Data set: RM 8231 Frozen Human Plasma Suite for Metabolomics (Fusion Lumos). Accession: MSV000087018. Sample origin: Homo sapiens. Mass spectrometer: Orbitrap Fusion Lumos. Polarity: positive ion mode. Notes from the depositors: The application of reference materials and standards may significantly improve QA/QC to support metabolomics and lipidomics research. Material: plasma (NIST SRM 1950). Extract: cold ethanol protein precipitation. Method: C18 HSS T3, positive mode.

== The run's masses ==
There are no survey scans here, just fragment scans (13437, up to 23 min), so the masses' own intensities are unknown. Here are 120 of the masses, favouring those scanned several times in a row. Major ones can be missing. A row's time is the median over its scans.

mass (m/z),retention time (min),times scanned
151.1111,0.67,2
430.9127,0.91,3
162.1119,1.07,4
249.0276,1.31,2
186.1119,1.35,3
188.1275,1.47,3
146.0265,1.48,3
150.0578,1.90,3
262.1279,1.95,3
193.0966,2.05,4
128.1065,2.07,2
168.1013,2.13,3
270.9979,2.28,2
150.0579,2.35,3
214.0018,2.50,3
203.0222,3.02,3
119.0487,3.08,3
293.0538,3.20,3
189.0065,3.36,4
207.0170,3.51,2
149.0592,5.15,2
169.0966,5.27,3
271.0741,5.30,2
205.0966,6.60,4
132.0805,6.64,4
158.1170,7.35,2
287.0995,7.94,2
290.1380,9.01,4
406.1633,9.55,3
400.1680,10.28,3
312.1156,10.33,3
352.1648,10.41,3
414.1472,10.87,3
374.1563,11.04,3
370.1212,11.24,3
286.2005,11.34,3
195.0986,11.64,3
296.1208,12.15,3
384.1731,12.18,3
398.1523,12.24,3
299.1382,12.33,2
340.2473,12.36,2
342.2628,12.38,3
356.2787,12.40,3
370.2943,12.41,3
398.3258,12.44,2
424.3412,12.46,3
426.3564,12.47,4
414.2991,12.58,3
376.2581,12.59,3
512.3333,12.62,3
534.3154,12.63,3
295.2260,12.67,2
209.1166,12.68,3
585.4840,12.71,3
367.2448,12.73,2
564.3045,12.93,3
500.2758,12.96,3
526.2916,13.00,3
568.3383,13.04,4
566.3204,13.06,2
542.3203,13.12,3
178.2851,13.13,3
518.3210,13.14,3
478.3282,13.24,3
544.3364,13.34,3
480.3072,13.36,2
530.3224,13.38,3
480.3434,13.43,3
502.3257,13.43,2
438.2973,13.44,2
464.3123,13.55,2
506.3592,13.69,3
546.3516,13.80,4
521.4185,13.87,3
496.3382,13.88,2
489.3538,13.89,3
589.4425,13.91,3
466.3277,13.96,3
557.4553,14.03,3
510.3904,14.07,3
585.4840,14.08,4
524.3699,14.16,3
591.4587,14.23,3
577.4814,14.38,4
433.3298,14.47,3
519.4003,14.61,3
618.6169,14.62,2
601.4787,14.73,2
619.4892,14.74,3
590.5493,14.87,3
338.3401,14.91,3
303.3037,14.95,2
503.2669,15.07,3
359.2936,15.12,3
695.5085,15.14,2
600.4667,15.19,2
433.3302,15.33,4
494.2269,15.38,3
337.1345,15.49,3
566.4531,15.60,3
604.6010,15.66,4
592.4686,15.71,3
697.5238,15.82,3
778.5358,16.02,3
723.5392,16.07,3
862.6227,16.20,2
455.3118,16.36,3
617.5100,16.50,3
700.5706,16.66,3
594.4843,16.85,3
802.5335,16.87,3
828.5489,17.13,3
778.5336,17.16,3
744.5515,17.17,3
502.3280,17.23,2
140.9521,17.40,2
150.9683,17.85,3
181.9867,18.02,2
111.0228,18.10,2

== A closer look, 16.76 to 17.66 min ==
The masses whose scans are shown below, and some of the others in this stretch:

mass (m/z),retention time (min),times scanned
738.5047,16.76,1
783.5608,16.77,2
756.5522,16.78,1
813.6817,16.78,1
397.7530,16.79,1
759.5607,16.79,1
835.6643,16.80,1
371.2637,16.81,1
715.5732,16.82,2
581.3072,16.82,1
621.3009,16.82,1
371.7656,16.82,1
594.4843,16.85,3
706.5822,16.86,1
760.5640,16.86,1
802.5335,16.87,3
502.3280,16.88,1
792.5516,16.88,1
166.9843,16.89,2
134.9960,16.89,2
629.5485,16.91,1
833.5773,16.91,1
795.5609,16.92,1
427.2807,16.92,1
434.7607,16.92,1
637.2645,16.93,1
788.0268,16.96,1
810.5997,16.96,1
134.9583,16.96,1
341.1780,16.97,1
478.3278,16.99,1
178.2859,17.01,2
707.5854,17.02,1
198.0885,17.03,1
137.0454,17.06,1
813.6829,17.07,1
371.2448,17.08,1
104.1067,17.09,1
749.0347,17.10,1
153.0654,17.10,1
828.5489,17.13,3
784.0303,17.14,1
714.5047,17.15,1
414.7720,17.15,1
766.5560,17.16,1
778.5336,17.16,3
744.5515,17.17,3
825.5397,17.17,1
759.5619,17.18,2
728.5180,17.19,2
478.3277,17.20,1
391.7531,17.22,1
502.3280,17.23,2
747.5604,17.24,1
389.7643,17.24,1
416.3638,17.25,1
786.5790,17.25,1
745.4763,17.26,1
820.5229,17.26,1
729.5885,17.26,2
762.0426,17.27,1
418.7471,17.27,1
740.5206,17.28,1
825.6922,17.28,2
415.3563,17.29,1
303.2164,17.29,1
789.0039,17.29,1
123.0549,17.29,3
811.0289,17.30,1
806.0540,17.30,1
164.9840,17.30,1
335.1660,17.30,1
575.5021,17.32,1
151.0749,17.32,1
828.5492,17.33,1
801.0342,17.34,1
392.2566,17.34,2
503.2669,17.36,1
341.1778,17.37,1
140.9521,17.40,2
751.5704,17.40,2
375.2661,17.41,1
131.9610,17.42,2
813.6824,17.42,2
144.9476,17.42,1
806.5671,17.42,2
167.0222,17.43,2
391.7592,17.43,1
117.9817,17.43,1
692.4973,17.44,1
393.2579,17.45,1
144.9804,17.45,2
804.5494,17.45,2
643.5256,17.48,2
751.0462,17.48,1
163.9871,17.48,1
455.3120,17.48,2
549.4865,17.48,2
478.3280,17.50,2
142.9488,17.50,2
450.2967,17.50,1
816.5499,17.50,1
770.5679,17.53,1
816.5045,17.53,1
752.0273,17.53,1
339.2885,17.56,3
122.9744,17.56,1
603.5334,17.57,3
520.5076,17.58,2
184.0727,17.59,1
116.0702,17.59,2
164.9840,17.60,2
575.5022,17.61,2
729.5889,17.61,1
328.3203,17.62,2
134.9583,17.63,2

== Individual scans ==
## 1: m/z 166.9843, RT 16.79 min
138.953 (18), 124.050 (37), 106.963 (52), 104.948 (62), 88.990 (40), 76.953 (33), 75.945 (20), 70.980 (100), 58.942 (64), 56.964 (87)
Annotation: Reads as inorganic or metal-containing ion. Estimated probability 0.80.

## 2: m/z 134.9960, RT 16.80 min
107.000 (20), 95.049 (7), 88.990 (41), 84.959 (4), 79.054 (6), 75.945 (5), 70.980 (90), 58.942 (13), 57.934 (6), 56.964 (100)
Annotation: Reads as calcium adduct ion (CaC2H7O4+). Estimated probability 0.93.

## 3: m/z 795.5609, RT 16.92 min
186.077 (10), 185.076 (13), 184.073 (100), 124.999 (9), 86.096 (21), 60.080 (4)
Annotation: Ion formula probably C42H81N2NaO8P+. This ion alone may not settle the call. Estimated probability 0.82.
Peaks:
  60.080: C3H10N+
  86.096: C5H12N+

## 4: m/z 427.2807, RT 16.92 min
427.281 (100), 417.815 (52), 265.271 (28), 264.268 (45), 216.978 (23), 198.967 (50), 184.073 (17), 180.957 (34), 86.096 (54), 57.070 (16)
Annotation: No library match. Formula: undetermined. Small ions: 86.096 C5H12N+, 57.070 C4H9+.

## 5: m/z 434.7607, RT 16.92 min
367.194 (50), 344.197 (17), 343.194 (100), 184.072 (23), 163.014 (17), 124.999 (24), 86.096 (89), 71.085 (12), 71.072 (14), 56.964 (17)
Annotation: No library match. Formula: undetermined. Small ions: 86.096 C5H12N+, 71.085 C5H11+.

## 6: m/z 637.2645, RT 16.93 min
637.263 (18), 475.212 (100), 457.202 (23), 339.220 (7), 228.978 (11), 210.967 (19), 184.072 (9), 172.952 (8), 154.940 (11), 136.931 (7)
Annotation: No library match. Formula: undetermined. Losses from the precursor: C6H10O5 to 475.212.

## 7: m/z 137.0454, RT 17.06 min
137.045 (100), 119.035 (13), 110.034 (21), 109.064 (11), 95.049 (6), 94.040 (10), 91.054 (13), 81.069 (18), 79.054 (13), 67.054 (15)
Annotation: [M+H]+ of C5H4N4O; probably Hypoxanthine, Oc1ncnc2nc[nH]c12 or a near isomer.

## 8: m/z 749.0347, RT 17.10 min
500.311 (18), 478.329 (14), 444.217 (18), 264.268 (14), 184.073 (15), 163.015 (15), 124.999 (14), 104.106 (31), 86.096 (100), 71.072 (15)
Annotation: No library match. Formula: undetermined. Small ions: 104.106 C5H14NO+, 86.096 C5H12N+. Possible markers: 104.106 (choline).

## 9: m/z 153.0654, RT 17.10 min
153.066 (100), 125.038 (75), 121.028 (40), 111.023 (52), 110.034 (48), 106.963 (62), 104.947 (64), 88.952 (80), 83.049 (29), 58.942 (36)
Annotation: Ion formula probably C7H9N2O2+. Some main peaks are unassigned, so the spectrum may be mixed.

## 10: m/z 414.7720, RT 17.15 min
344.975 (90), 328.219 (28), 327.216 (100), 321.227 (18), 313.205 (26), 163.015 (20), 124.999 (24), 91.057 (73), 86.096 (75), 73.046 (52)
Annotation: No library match. Formula: undetermined. Small ions: 86.096 C5H12N+.

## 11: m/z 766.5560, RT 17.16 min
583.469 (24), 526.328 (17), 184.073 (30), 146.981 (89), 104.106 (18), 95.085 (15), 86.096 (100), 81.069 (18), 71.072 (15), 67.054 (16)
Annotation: Likely the lipid PC 32:0;O2 (C40H80NO10P, [M+H]+). Estimated probability 0.74.
Peaks:
  67.054: C5H7+
  81.069: C6H9+
  86.096: C5H12N+
  95.085: C7H11+
  104.106: C5H14NO+
  184.073: C5H15NO4P+
  583.469: C38H63O4+

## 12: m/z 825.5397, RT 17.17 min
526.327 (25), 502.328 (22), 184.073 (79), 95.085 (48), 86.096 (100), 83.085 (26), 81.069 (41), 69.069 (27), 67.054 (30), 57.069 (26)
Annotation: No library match. Formula: undetermined. Small ions: 95.085 C7H11+, 86.096 C5H12N+, 83.085 C6H11+, 81.069 C6H9+, 69.069 C5H9+, 67.054 C5H7+, 57.069 C4H9+.

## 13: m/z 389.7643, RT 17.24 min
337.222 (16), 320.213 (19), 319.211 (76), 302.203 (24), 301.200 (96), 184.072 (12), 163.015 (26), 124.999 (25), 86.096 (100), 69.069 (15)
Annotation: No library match. Formula: undetermined. Small ions: 86.096 C5H12N+, 69.069 C5H9+.

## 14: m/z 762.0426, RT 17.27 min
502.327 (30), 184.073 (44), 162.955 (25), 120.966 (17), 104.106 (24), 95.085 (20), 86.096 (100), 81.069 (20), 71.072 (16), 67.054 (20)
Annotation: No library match. Formula: undetermined. Small ions: 104.106 C5H14NO+, 95.085 C7H11+, 86.096 C5H12N+, 81.069 C6H9+, 67.054 C5H7+. Possible markers: 104.106 (choline).

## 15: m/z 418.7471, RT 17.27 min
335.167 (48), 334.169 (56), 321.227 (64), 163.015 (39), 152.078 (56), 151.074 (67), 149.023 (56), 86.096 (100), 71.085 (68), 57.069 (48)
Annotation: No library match. Formula: undetermined. Small ions: 86.096 C5H12N+, 71.085 C5H11+, 57.069 C4H9+.

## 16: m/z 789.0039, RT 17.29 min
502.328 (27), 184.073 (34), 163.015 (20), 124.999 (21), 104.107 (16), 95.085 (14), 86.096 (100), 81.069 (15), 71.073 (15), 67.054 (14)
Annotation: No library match. Formula: undetermined. Small ions: 104.107 C5H14NO+, 95.085 C7H11+, 86.096 C5H12N+, 81.069 C6H9+, 67.054 C5H7+. Possible markers: 104.107 (choline).

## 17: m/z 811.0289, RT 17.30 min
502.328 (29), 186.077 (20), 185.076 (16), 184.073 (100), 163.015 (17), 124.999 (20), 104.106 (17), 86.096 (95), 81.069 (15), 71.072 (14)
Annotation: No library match. Formula: undetermined. Small ions: 104.106 C5H14NO+, 86.096 C5H12N+, 81.069 C6H9+. Possible markers: 104.106 (choline).

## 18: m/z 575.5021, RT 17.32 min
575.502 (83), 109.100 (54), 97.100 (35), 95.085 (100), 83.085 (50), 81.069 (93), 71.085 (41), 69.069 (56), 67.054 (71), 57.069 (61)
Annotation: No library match. Formula: undetermined. Small ions: 109.100 C8H13+, 97.100 C7H13+, 95.085 C7H11+, 83.085 C6H11+, 81.069 C6H9+, 71.085 C5H11+, 69.069 C5H9+, 67.054 C5H7+, 57.069 C4H9+.

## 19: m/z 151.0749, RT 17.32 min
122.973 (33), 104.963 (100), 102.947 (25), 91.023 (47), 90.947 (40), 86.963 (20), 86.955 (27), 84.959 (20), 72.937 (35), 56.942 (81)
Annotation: Ion formula C9H11O2+; adduct and structure open. Some main peaks are unassigned, so the spectrum may be mixed.

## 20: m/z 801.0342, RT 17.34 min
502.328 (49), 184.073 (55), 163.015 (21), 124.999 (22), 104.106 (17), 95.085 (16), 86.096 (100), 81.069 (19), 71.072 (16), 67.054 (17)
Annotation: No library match. Formula: undetermined. Small ions: 104.106 C5H14NO+, 95.085 C7H11+, 86.096 C5H12N+, 81.069 C6H9+, 67.054 C5H7+. Possible markers: 104.106 (choline).

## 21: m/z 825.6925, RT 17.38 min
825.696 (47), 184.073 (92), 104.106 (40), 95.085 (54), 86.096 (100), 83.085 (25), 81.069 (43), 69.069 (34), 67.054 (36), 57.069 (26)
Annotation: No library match. Formula: undetermined. Small ions: 104.106 C5H14NO+, 95.085 C7H11+, 86.096 C5H12N+, 83.085 C6H11+, 81.069 C6H9+, 69.069 C5H9+, 67.054 C5H7+, 57.069 C4H9+. Possible markers: 104.106 (choline).

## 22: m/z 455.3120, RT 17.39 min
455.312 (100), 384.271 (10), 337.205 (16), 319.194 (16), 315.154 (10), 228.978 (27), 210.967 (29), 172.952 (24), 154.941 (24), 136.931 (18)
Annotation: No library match. Formula: undetermined.

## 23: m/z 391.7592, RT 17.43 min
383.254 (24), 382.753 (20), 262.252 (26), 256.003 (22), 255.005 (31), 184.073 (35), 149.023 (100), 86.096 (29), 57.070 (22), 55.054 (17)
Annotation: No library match. Formula: undetermined. Small ions: 86.096 C5H12N+, 57.070 C4H9+, 55.054 C4H7+.

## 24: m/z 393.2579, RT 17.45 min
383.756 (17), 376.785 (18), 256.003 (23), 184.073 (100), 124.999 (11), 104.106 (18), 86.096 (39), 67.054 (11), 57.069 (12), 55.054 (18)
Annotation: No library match. Formula: undetermined. Small ions: 104.106 C5H14NO+, 86.096 C5H12N+, 67.054 C5H7+, 57.069 C4H9+, 55.054 C4H7+. Possible markers: 104.106 (choline).

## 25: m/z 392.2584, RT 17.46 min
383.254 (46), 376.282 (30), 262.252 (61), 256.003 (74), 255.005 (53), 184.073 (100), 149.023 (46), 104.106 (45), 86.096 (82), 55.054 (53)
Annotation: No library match. Formula: undetermined. Small ions: 104.106 C5H14NO+, 86.096 C5H12N+, 55.054 C4H7+. Possible markers: 104.106 (choline).

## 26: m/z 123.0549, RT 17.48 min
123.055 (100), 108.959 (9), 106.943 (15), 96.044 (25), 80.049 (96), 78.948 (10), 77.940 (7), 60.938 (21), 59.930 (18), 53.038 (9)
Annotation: Best structure, with high confidence: Nicotinamide, NC(=O)c1cccnc1 (C6H6N2O, [M+H]+). Estimated probability 0.97. Likely class: Pyridines and derivatives.
Peaks:
  53.038: C4H5+ (loss of C2H2N2O)
  80.049: C5H6N+ (loss of HNCO)
  96.044: C5H6NO+ (loss of HCN)
  123.055: C6H7N2O+ (precursor)
Chance of each structure for C6H6N2O [M+H]+:
  Nicotinamide, NC(=O)c1cccnc1, p=97%
  other, p=3%

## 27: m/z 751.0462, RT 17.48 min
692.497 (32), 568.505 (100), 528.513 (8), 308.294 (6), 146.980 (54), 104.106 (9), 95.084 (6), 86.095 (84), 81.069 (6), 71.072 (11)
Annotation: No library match. Formula: undetermined. Small ions: 104.106 C5H14NO+, 95.084 C7H11+, 86.095 C5H12N+, 81.069 C6H9+.

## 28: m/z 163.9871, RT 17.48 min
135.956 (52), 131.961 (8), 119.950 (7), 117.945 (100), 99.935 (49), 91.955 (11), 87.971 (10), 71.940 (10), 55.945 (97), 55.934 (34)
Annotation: Reads as inorganic or metal-containing ion. Estimated probability 0.80.

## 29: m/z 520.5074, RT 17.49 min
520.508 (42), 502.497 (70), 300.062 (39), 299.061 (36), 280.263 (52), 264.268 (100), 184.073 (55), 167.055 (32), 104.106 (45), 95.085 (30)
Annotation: Cer 18:1;O2/16:0, C34H67NO3, [M+H-H2O]+; ceramide by its class-specific fragments. Double-bond positions are not determined.
Peaks:
  95.085: C7H11+
  264.268: C18H34N+
  280.263: C18H34NO+
  520.508: C34H66NO2+ (precursor)

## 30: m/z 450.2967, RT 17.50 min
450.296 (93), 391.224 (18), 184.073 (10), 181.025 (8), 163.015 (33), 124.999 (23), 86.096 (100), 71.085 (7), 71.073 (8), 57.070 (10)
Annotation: Ion formula C22H45NO6P+; adduct and structure open. Estimated probability 0.98. Likely class: Glycerophospholipids.
Peaks:
  57.070: C4H9+
  71.085: C5H11+
  86.096: C5H12N+
  124.999: C2H6O4P+
  163.015: C5H8O4P+
  181.025: C5H10O5P+
  184.073: C5H15NO4P+
  450.296: C22H45NO6P+ (precursor)

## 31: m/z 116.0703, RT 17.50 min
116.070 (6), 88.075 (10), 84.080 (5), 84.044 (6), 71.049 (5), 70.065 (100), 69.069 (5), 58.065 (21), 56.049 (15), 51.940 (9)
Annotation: [M+H]+ of C5H9NO2; best candidate, uncertain: Proline, O=C(O)C1CCCN1. Estimated probability 0.69. Likely class: Carboxylic acids and derivatives.
Peaks:
  56.049: C3H6N+ (loss of C2H4O2)
  58.065: C3H8N+ (loss of C2H2O2)
  70.065: C4H8N+ (loss of CH2O2)
  71.049: C4H7O+ (loss of CH3NO)
  84.044: C4H6NO+ (loss of CH4O)
  88.075: C4H10NO+ (loss of CO)
  116.070: C5H10NO2+ (precursor)
Chance of each structure for C5H9NO2 [M+H]+:
  Proline, O=C(O)C1CCCN1, p=69%
  other, p=31%

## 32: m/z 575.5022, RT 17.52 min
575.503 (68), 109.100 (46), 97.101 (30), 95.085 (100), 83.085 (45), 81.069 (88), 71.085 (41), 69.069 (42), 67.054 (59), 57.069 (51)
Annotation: Likely formula C37H68O5 ([M+H-H2O]+, ion C37H67O4+). Estimated probability 0.94. Likely class: Glycerolipids.
Peaks:
  57.069: C4H9+
  67.054: C5H7+
  69.069: C5H9+
  71.085: C5H11+
  81.069: C6H9+
  83.085: C6H11+
  95.085: C7H11+
  97.101: C7H13+
  109.100: C8H13+
  575.503: C37H67O4+ (precursor)

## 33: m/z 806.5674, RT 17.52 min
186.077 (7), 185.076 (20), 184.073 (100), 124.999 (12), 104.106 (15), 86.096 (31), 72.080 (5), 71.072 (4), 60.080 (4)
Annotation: Lipid: PC 38:6 (C46H80NO8P, [M+H]+).
Peaks:
  60.080: C3H10N+
  72.080: C4H10N+
  86.096: C5H12N+
  104.106: C5H14NO+
  124.999: C2H6O4P+
  184.073: C5H15NO4P+

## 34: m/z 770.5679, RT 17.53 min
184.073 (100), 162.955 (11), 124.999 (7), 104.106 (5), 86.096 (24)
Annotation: Ion formula probably C43H81NO8P+. Estimated probability 0.81.
Peaks:
  86.096: C5H12N+
  104.106: C5H14NO+
  124.999: C2H6O4P+
  184.073: C5H15NO4P+

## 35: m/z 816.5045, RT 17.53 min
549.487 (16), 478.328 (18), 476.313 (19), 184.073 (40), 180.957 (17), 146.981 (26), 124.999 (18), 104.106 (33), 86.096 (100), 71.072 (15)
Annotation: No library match. Formula: undetermined. Small ions: 104.106 C5H14NO+, 86.096 C5H12N+. Possible markers: 104.106 (choline).

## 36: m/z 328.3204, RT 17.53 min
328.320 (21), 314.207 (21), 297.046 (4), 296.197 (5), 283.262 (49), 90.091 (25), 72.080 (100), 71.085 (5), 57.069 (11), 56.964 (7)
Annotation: Likely formula C20H41NO2 ([M+H]+, ion C20H42NO2+). Estimated probability 0.99. Likely class: Fatty Acyls.
Peaks:
  57.069: C4H9+
  71.085: C5H11+
  72.080: C4H10N+
  90.091: C4H12NO+
  283.262: C18H35O2+ (loss of C2H7N)
  328.320: C20H42NO2+ (precursor)

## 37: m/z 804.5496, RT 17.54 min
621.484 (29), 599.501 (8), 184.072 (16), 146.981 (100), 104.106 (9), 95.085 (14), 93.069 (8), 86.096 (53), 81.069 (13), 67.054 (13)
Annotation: Likely formula C44H80NO8P ([M+Na]+, ion C44H80NNaO8P+). Estimated probability 0.93. Likely class: Glycerophospholipids.
Peaks:
  67.054: C5H7+
  81.069: C6H9+
  86.096: C5H12N+
  93.069: C7H9+
  95.085: C7H11+
  104.106: C5H14NO+
  146.981: C2H5NaO4P+
  599.501: C39H67O4+

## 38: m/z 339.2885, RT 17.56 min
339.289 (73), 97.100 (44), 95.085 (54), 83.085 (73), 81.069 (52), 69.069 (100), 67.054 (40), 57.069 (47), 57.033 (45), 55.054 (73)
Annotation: Ion formula C21H39O3+; adduct and structure open. Estimated probability 1.00. Likely class: Glycerolipids. Possibly formed in the source.
Peaks:
  55.054: C4H7+
  57.033: C3H5O+
  57.069: C4H9+
  67.054: C5H7+
  69.069: C5H9+
  81.069: C6H9+
  83.085: C6H11+
  95.085: C7H11+
  97.100: C7H13+
  339.289: C21H39O3+ (precursor)

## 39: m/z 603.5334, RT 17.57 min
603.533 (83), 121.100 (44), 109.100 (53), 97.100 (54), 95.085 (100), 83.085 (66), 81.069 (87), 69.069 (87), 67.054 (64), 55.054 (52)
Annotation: Likely formula C39H72O5 ([M+H-H2O]+, ion C39H71O4+). Estimated probability 0.95. Likely class: Glycerolipids.
Peaks:
  55.054: C4H7+
  67.054: C5H7+
  69.069: C5H9+
  81.069: C6H9+
  83.085: C6H11+
  95.085: C7H11+
  97.100: C7H13+
  109.100: C8H13+
  121.100: C9H13+
  603.533: C39H71O4+ (precursor)

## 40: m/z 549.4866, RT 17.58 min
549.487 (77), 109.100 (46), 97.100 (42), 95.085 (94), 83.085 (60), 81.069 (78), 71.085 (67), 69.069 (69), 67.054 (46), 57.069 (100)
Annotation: Ion formula C35H65O4+; adduct and structure open. Estimated probability 1.00. Likely class: Glycerolipids.
Peaks:
  57.069: C4H9+
  67.054: C5H7+
  69.069: C5H9+
  71.085: C5H11+
  81.069: C6H9+
  83.085: C6H11+
  95.085: C7H11+
  97.100: C7H13+
  109.100: C8H13+
  549.487: C35H65O4+ (precursor)

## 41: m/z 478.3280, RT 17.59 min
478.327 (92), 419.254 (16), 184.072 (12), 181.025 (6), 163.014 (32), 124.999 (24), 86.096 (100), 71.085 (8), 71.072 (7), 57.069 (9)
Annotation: Lipid LPC 16:0 (C24H50NO7P, [M+H-H2O]+); chains and positions are not fixed. Estimated probability 0.95.
Peaks:
  57.069: C4H9+
  71.085: C5H11+
  86.096: C5H12N+
  124.999: C2H6O4P+
  163.014: C5H8O4P+
  181.025: C5H10O5P+
  184.072: C5H15NO4P+
  419.254: C21H40O6P+ (loss of C3H9N)
  478.327: C24H49NO6P+ (precursor)

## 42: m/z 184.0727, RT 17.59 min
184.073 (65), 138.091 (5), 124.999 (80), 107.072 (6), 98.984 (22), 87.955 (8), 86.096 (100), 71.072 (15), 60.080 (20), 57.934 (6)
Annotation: Ion formula C5H15NO4P+; adduct and structure open. Possibly formed in the source. Estimated probability 1.00.
Peaks:
  60.080: C3H10N+
  86.096: C5H12N+ (loss of H3PO4)
  98.984: H4O4P+ (loss of C5H11N)
  124.999: C2H6O4P+ (loss of C3H9N)
  184.073: C5H15NO4P+ (precursor)

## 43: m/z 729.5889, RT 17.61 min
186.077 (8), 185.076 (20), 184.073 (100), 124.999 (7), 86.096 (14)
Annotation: sphingomyelin; SM 36:2;O2; C41H81N2O6P; [M+H]+.
Peaks:
  86.096: C5H12N+
  124.999: C2H6O4P+
  184.073: C5H15NO4P+

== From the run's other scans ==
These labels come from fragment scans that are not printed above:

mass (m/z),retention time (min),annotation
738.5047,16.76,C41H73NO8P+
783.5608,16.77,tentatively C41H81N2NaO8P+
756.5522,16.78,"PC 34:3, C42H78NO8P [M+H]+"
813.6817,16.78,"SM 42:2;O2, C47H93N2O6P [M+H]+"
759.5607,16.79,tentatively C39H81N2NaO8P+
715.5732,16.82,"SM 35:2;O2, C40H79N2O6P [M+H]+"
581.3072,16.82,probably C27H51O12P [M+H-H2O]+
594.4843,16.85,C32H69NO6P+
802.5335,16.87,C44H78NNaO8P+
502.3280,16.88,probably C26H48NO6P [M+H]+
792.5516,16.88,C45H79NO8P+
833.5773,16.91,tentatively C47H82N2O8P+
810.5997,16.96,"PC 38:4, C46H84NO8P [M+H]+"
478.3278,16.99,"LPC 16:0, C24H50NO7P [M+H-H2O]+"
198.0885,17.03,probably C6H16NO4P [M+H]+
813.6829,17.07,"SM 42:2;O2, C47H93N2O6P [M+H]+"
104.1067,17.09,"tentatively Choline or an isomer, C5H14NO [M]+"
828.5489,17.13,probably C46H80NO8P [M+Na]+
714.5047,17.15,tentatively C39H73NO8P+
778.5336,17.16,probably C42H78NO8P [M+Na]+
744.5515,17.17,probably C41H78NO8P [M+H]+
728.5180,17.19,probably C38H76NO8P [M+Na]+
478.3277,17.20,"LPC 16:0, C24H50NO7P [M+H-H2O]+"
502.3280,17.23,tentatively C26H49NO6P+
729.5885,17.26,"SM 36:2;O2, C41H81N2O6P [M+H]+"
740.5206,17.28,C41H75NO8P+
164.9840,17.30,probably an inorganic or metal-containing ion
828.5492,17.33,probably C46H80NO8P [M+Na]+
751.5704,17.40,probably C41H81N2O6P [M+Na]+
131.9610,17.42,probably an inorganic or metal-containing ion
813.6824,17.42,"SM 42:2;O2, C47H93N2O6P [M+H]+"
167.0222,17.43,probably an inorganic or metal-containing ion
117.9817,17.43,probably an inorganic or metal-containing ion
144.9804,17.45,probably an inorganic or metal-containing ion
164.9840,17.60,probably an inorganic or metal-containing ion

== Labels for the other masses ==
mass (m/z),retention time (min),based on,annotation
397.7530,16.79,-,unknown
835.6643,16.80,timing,probably [M+Na]+ of the molecule that gives 813.6817 (SM 42:2;O2)
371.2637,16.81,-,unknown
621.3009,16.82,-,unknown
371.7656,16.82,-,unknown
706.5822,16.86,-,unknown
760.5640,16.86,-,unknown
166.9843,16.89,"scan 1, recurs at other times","probably an inorganic or metal-containing ion (perhaps background, or a peak's tail)"
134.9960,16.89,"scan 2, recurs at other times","probably a calcium adduct ion (perhaps background, or a peak's tail)"
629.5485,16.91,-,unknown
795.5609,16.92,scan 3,tentatively C42H81N2NaO8P+
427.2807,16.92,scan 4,unknown
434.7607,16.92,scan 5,unknown
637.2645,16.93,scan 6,unknown
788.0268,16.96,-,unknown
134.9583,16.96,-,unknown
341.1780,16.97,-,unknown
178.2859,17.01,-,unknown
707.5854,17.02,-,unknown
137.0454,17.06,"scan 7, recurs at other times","likely Hypoxanthine or an isomer, C5H4N4O [M+H]+ (perhaps background, or a peak's tail)"
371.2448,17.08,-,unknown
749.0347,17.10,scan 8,unknown
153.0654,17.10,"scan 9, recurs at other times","tentatively C7H9N2O2+ (the spectrum may be mixed) (perhaps background, or a peak's tail)"
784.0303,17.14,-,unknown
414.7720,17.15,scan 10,unknown
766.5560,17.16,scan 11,"likely PC 32:0;O2, C40H80NO10P [M+H]+"
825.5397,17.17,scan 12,unknown
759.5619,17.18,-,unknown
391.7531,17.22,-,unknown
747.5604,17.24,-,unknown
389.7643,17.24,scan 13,unknown
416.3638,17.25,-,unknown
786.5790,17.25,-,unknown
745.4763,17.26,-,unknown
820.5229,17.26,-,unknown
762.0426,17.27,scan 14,unknown
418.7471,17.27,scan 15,unknown
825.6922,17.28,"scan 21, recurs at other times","unknown (perhaps background, or a peak's tail)"
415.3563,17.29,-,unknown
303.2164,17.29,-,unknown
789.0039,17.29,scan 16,unknown
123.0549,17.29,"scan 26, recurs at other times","Nicotinamide, C6H6N2O [M+H]+ (perhaps background, or a peak's tail)"
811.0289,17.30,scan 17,unknown
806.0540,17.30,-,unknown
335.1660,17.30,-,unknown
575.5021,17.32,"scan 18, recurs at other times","unknown (perhaps background, or a peak's tail)"
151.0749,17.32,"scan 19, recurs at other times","probably C9H11O2+ (the spectrum may be mixed) (perhaps background, or a peak's tail)"
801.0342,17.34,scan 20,unknown
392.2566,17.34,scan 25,unknown
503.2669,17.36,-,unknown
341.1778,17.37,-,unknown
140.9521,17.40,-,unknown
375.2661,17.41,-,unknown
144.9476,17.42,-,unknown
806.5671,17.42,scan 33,"PC 38:6, C46H80NO8P [M+H]+"
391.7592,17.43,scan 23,unknown
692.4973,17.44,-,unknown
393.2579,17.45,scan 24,unknown
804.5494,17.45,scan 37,probably C44H80NO8P [M+Na]+
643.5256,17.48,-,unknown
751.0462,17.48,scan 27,unknown
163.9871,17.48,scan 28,probably an inorganic or metal-containing ion
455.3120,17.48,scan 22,unknown
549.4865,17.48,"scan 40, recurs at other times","C35H65O4+ (perhaps background, or a peak's tail)"
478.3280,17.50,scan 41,"LPC 16:0, C24H50NO7P [M+H-H2O]+"
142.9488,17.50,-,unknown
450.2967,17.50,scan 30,C22H45NO6P+
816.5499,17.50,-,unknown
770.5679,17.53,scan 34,tentatively C43H81NO8P+
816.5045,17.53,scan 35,unknown
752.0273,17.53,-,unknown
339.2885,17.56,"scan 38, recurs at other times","C21H39O3+ (perhaps background, or a peak's tail)"
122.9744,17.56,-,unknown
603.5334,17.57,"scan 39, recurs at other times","probably C39H72O5 [M+H-H2O]+ (perhaps background, or a peak's tail)"
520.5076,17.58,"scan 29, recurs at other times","Cer 18:1;O2/16:0, C34H67NO3 [M+H-H2O]+ (perhaps background, or a peak's tail)"
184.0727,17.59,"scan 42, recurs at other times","C5H15NO4P+ (perhaps background, or a peak's tail)"
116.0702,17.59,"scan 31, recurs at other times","tentatively Proline, C5H9NO2 [M+H]+ (perhaps background, or a peak's tail)"
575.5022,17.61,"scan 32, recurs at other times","probably C37H68O5 [M+H-H2O]+ (perhaps background, or a peak's tail)"
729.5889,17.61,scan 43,"SM 36:2;O2, C41H81N2O6P [M+H]+"
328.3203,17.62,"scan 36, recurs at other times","probably C20H41NO2 [M+H]+ (perhaps background, or a peak's tail)"
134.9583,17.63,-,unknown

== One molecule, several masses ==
- At 16.78 min, 2 masses probably come from one molecule, SM 42:2;O2 (C47H93N2O6P): 813.6817 [M+H]+ and 835.6643 [M+Na]+.